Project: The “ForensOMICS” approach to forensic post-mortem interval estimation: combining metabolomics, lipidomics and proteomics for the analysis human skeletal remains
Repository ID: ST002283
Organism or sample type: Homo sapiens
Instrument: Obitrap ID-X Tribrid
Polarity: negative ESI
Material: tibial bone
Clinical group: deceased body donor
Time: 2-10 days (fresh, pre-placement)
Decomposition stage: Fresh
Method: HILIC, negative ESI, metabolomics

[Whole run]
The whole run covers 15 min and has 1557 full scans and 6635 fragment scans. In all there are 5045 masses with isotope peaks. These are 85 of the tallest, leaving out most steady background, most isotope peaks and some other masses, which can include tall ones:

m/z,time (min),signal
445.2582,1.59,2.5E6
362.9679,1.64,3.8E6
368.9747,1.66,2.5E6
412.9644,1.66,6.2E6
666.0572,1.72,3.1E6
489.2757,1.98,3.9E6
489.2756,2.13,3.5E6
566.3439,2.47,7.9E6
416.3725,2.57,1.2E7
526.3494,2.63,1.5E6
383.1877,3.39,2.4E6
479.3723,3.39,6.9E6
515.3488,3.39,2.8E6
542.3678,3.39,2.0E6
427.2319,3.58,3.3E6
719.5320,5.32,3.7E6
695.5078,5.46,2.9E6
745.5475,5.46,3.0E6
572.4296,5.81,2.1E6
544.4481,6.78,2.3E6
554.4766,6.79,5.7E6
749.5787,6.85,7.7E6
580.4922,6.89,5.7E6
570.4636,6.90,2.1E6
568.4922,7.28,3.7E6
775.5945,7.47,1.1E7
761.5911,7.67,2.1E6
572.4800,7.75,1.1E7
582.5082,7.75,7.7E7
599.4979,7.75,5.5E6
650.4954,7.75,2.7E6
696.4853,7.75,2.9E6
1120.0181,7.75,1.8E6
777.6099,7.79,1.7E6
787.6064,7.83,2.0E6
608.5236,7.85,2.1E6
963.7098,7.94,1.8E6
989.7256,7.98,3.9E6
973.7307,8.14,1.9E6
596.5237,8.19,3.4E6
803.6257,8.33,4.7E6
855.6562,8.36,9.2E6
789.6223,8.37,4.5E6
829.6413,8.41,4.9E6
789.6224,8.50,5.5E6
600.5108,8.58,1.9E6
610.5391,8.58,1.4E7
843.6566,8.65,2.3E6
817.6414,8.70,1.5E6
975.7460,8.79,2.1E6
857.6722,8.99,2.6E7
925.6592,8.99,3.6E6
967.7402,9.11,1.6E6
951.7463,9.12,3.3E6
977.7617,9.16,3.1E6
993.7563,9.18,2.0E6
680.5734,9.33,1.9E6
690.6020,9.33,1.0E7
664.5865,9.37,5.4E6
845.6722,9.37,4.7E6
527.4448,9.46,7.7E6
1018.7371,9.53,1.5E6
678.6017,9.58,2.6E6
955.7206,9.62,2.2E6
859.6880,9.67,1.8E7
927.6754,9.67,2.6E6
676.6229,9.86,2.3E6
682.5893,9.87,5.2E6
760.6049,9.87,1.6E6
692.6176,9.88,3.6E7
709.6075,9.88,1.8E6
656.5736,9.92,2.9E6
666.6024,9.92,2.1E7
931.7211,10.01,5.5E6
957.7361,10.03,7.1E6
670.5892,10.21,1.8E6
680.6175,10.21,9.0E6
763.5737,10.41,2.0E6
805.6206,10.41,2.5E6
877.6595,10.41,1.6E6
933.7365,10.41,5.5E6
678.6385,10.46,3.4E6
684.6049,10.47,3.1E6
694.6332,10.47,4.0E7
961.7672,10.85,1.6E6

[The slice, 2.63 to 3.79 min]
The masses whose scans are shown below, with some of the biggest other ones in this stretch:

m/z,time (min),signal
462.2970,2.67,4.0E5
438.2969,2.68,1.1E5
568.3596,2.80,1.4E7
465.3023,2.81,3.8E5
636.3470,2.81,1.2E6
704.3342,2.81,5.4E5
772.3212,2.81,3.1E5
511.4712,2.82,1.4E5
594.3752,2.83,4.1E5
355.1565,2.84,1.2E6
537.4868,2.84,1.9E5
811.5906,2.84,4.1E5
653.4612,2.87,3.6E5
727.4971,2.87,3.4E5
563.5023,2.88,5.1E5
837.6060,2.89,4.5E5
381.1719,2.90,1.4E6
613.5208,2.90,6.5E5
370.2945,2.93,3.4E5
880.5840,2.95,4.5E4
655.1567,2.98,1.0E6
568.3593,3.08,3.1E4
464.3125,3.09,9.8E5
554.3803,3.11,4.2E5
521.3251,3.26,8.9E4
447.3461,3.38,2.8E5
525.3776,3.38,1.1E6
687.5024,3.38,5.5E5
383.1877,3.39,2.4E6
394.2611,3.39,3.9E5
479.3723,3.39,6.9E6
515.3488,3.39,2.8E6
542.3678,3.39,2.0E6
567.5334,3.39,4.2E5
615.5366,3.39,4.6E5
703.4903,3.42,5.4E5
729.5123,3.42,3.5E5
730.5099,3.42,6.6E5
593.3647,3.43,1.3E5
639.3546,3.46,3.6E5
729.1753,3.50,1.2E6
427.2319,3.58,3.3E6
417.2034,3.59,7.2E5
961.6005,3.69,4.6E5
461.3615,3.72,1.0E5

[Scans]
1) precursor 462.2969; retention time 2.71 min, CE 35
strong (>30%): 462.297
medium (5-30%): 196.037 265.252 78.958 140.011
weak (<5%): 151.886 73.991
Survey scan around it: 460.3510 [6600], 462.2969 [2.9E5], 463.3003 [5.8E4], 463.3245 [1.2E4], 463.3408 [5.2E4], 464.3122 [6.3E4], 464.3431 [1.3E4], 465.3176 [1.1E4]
Ion formula C23H45NO6P-; adduct and structure open.
Assigned peaks:
- 78.958: O3P-
- 140.011: C2H7NO4P-
- 196.037: C5H11NO5P-
- 265.252: C18H33O-
- 462.297: C23H45NO6P- precursor

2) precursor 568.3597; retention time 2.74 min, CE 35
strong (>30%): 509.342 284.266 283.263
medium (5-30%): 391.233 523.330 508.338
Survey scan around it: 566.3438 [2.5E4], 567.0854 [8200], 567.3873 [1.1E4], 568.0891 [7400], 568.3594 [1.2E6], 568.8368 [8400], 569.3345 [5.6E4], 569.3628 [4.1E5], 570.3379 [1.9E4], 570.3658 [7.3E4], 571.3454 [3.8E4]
Lipid: LPC 18:0 (C26H54NO7P, [M+HCOO]-). The spectrum gives chain length, not branching or attachment site.
Assigned peaks:
- 283.263: C18H35O2-
- 508.338: C25H51NO7P- (loss of C2H4O2)

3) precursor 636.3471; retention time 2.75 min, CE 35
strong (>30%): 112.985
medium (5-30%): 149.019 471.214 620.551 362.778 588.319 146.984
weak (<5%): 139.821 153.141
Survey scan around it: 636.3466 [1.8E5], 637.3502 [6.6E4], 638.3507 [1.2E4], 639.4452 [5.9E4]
Comes out with scan 2, and together they fit one molecule, C26H54NO7P, as [M+HCOO]- there and [M+HCOO+HCOONa]- here. The ion is then C28H56NNaO11P-.
Assigned peaks:
- 112.985: C2H2NaO4-
- 146.984: C4H4O4P-

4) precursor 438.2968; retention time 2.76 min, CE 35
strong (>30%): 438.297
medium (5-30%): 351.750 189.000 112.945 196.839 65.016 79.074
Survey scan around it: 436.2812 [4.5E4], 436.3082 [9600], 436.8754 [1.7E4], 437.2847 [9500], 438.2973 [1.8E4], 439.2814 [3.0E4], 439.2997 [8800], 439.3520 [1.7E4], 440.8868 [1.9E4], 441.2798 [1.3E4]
Best ion formula, uncertain: C26H41NNaO3-. Another ion of the same compound would help confirm this.

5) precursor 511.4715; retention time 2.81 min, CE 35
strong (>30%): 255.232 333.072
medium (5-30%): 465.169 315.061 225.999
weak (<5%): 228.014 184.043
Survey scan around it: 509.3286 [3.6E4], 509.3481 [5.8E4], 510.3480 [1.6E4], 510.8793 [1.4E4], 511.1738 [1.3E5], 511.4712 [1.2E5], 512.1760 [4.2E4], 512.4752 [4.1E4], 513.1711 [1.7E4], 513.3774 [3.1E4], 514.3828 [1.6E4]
Ion formula C32H63O4-; adduct and structure open.
Assigned peaks:
- 255.232: C16H31O2-

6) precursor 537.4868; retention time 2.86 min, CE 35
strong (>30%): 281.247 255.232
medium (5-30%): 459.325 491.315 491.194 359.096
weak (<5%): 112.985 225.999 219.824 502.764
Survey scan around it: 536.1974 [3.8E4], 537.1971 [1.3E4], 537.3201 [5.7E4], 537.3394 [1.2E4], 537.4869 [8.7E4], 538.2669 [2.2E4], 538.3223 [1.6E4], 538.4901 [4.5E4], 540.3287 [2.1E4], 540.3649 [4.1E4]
Ion formula C34H65O4-; adduct and structure open.
Assigned peaks:
- 255.232: C16H31O2-
- 281.247: C18H33O2-

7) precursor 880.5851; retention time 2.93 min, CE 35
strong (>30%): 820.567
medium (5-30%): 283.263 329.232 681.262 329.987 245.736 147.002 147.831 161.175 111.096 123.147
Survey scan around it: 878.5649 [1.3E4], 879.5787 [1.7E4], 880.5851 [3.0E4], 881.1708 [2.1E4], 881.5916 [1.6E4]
Neutral losses: C2H4O2 to 820.567. No confident formula. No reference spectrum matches.

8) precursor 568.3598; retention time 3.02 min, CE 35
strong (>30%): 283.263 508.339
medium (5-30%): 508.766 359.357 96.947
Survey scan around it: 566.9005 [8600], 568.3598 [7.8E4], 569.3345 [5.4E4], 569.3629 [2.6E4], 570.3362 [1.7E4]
[M+HCOO]- of LPC 18:0, C26H54NO7P (rule-based lipid annotation). The spectrum gives chain length, not branching or attachment site.
Assigned peaks:
- 283.263: C18H35O2-
- 508.339: C25H51NO7P- (loss of C2H4O2)

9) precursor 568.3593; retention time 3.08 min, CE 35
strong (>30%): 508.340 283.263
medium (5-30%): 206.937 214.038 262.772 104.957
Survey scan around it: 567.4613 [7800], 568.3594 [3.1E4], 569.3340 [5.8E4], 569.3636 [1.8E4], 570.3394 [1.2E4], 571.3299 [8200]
lysophosphatidylcholine; LPC 18:0; C26H54NO7P; [M+HCOO]-. Branching and the place of the chain on the backbone are not determined.
Assigned peaks:
- 283.263: C18H35O2-
- 508.340: C25H51NO7P- (loss of C2H4O2)

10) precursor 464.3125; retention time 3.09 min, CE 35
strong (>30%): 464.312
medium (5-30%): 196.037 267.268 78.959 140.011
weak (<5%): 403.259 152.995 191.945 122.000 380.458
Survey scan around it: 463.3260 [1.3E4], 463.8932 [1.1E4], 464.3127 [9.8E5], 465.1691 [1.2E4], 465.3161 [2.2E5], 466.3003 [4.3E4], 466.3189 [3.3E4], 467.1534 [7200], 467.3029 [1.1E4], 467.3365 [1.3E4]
Ion formula C23H47NO6P-; adduct and structure open. Class: Glycerophospholipids.
Assigned peaks:
- 78.959: O3P-
- 140.011: C2H7NO4P-
- 152.995: C3H6O5P-
- 196.037: C5H11NO5P-
- 267.268: C18H35O-
- 403.259: C21H40O5P- (loss of C2H7NO)
- 464.312: C23H47NO6P- precursor

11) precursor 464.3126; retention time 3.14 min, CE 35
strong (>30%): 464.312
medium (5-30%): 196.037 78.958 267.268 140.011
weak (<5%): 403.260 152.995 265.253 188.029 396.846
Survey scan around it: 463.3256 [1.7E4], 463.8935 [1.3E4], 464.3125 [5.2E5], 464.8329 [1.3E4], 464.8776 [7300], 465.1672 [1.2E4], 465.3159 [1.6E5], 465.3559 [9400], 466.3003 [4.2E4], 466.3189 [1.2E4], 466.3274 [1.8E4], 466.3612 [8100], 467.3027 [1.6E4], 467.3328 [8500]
Ion formula C23H47NO6P-; adduct and structure open.
Assigned peaks:
- 78.958: O3P-
- 140.011: C2H7NO4P-
- 152.995: C3H6O5P-
- 196.037: C5H11NO5P-
- 265.253: C18H33O-
- 267.268: C18H35O-
- 403.260: C21H40O5P- (loss of C2H7NO)
- 464.312: C23H47NO6P- precursor

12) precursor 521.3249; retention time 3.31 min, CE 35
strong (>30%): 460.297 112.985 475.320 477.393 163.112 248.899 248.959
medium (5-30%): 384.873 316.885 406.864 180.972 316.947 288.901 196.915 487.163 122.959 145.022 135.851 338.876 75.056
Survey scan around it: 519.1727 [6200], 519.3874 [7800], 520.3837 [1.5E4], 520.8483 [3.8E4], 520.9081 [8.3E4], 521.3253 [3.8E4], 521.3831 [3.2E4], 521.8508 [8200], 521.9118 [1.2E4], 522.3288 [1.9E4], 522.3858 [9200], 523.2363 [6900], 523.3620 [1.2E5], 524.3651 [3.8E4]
Neutral losses: CH2O2 to 475.320. No confident formula. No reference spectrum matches. The spectrum may be mixed.

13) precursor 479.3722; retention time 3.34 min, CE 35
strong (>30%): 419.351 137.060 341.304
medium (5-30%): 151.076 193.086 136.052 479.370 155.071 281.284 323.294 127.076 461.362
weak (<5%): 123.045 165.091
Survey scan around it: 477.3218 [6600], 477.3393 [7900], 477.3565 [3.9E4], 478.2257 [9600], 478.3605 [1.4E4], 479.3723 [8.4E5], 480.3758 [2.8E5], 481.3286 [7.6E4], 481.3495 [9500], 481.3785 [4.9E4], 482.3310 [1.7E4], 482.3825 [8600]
Best ion formula, uncertain: C29H51O5-.
Assigned peaks:
- 123.045: C7H7O2-
- 127.076: C7H11O2-
- 137.060: C8H9O2-
- 151.076: C9H11O2-
- 155.071: C8H11O3-
- 165.091: C10H13O2-
- 193.086: C11H13O3-
- 281.284: C19H37O-
- 323.294: C21H39O2-
- 341.304: C21H41O3-
- 419.351: C27H47O3- (loss of C2H4O2)
- 461.362: C29H49O4- (loss of H2O)
- 479.370: C29H51O5- precursor

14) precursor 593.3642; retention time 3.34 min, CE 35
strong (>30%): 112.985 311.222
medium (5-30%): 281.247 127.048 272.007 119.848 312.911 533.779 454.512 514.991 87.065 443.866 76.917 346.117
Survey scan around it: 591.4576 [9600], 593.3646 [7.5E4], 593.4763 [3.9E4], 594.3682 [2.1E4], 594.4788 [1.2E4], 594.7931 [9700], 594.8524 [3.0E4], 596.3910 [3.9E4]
Best ion formula, uncertain: C31H54NaO9-. Another ion of the same compound would help confirm this.
Assigned peaks:
- 112.985: C2H2NaO4-

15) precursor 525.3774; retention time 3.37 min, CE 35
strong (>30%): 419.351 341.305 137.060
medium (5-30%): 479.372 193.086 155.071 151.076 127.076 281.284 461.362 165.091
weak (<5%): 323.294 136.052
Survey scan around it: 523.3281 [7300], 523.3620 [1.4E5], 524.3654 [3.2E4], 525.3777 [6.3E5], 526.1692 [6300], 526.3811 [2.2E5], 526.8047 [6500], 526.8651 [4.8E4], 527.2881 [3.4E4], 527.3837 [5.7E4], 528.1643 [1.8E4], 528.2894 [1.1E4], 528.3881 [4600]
Appears at about the same time as scan 13, and the two masses fit one molecule, C29H52O5, as [M-H]- there and [M+HCOO]- here. That would make the ion C30H53O7-.
Assigned peaks:
- 127.076: C7H11O2-
- 137.060: C8H9O2-
- 151.076: C9H11O2-
- 155.071: C8H11O3-
- 165.091: C10H13O2-
- 193.086: C11H13O3-
- 281.284: C19H37O-
- 323.294: C21H39O2-
- 341.305: C21H41O3-
- 419.351: C27H47O3-
- 461.362: C29H49O4- (loss of CH2O2 + H2O)
- 479.372: C29H51O5- (loss of CH2O2)

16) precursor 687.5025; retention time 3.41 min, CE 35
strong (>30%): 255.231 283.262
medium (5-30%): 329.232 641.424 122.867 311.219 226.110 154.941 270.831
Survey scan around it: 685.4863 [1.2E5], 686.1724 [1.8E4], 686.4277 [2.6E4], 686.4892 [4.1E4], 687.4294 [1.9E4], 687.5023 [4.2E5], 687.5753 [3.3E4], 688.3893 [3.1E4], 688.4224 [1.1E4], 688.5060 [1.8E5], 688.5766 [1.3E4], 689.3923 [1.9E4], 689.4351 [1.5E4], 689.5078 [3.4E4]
Ion formula C38H71O10-; adduct and structure open.
Assigned peaks:
- 255.231: C16H31O2-
- 283.262: C18H35O2-
- 311.219: C18H31O4-
- 329.232: C18H33O5-

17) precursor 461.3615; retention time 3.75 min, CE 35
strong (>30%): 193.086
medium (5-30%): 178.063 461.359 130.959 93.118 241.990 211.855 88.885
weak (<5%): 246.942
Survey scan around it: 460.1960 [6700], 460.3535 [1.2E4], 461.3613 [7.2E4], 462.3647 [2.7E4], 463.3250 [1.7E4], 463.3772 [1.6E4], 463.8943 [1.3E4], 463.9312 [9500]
Candidate ion formulas, none certain: C29H49O4-, score 0.49. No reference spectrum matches.

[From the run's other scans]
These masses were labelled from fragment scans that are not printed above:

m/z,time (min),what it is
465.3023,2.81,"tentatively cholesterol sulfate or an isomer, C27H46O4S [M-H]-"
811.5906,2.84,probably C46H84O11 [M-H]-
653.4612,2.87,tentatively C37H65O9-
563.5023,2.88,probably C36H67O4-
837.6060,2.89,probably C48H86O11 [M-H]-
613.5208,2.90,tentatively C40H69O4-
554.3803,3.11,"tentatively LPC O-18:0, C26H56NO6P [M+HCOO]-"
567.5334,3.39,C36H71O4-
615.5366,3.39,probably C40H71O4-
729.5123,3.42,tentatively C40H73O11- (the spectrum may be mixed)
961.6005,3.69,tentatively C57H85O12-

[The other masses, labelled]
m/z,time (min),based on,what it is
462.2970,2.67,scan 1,C23H45NO6P-
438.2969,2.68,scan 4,tentatively C26H41NNaO3-
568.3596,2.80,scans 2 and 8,"LPC 18:0, C26H54NO7P [M+HCOO]-"
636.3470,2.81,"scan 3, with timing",probably [M+HCOO+HCOONa]- of the molecule that gives 568.3596 (LPC 18:0)
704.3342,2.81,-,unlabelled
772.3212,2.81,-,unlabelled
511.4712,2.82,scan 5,C32H63O4-
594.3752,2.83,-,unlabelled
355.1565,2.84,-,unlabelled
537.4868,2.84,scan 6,C34H65O4-
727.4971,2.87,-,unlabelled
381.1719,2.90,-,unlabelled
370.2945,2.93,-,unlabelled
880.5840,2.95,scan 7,unlabelled
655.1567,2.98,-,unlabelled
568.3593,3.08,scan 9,"LPC 18:0, C26H54NO7P [M+HCOO]-"
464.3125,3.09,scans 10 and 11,C23H47NO6P-
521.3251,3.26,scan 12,unlabelled
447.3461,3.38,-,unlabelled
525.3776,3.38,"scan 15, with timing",probably [M+HCOO]- of the molecule that gives 479.3723 (tentatively C29H52O5)
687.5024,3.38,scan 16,C38H71O10-
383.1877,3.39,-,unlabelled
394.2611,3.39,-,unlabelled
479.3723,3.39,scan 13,"tentatively C29H51O5-, which with 525.3776, 515.3488 and 542.3678 fits [M-H]- of C29H52O5"
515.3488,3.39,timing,probably [M+Cl]- of the molecule that gives 479.3723 (tentatively C29H52O5)
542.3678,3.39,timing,probably [M+NO3]- of the molecule that gives 479.3723 (tentatively C29H52O5)
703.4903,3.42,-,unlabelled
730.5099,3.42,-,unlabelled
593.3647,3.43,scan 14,tentatively C31H54NaO9-
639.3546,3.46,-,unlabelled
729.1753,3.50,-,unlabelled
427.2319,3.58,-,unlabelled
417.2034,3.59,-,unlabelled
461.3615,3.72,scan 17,unlabelled

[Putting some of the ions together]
- At 2.80 min, 2 masses probably come from one molecule, LPC 18:0 (C26H54NO7P): 568.3596 [M+HCOO]- and 636.3470 [M+HCOO+HCOONa]-.
- At 3.39 min, 4 masses probably come from one molecule, C29H52O5: 479.3723 [M-H]-, 525.3776 [M+HCOO]-, 515.3488 [M+Cl]- and 542.3678 [M+NO3]-.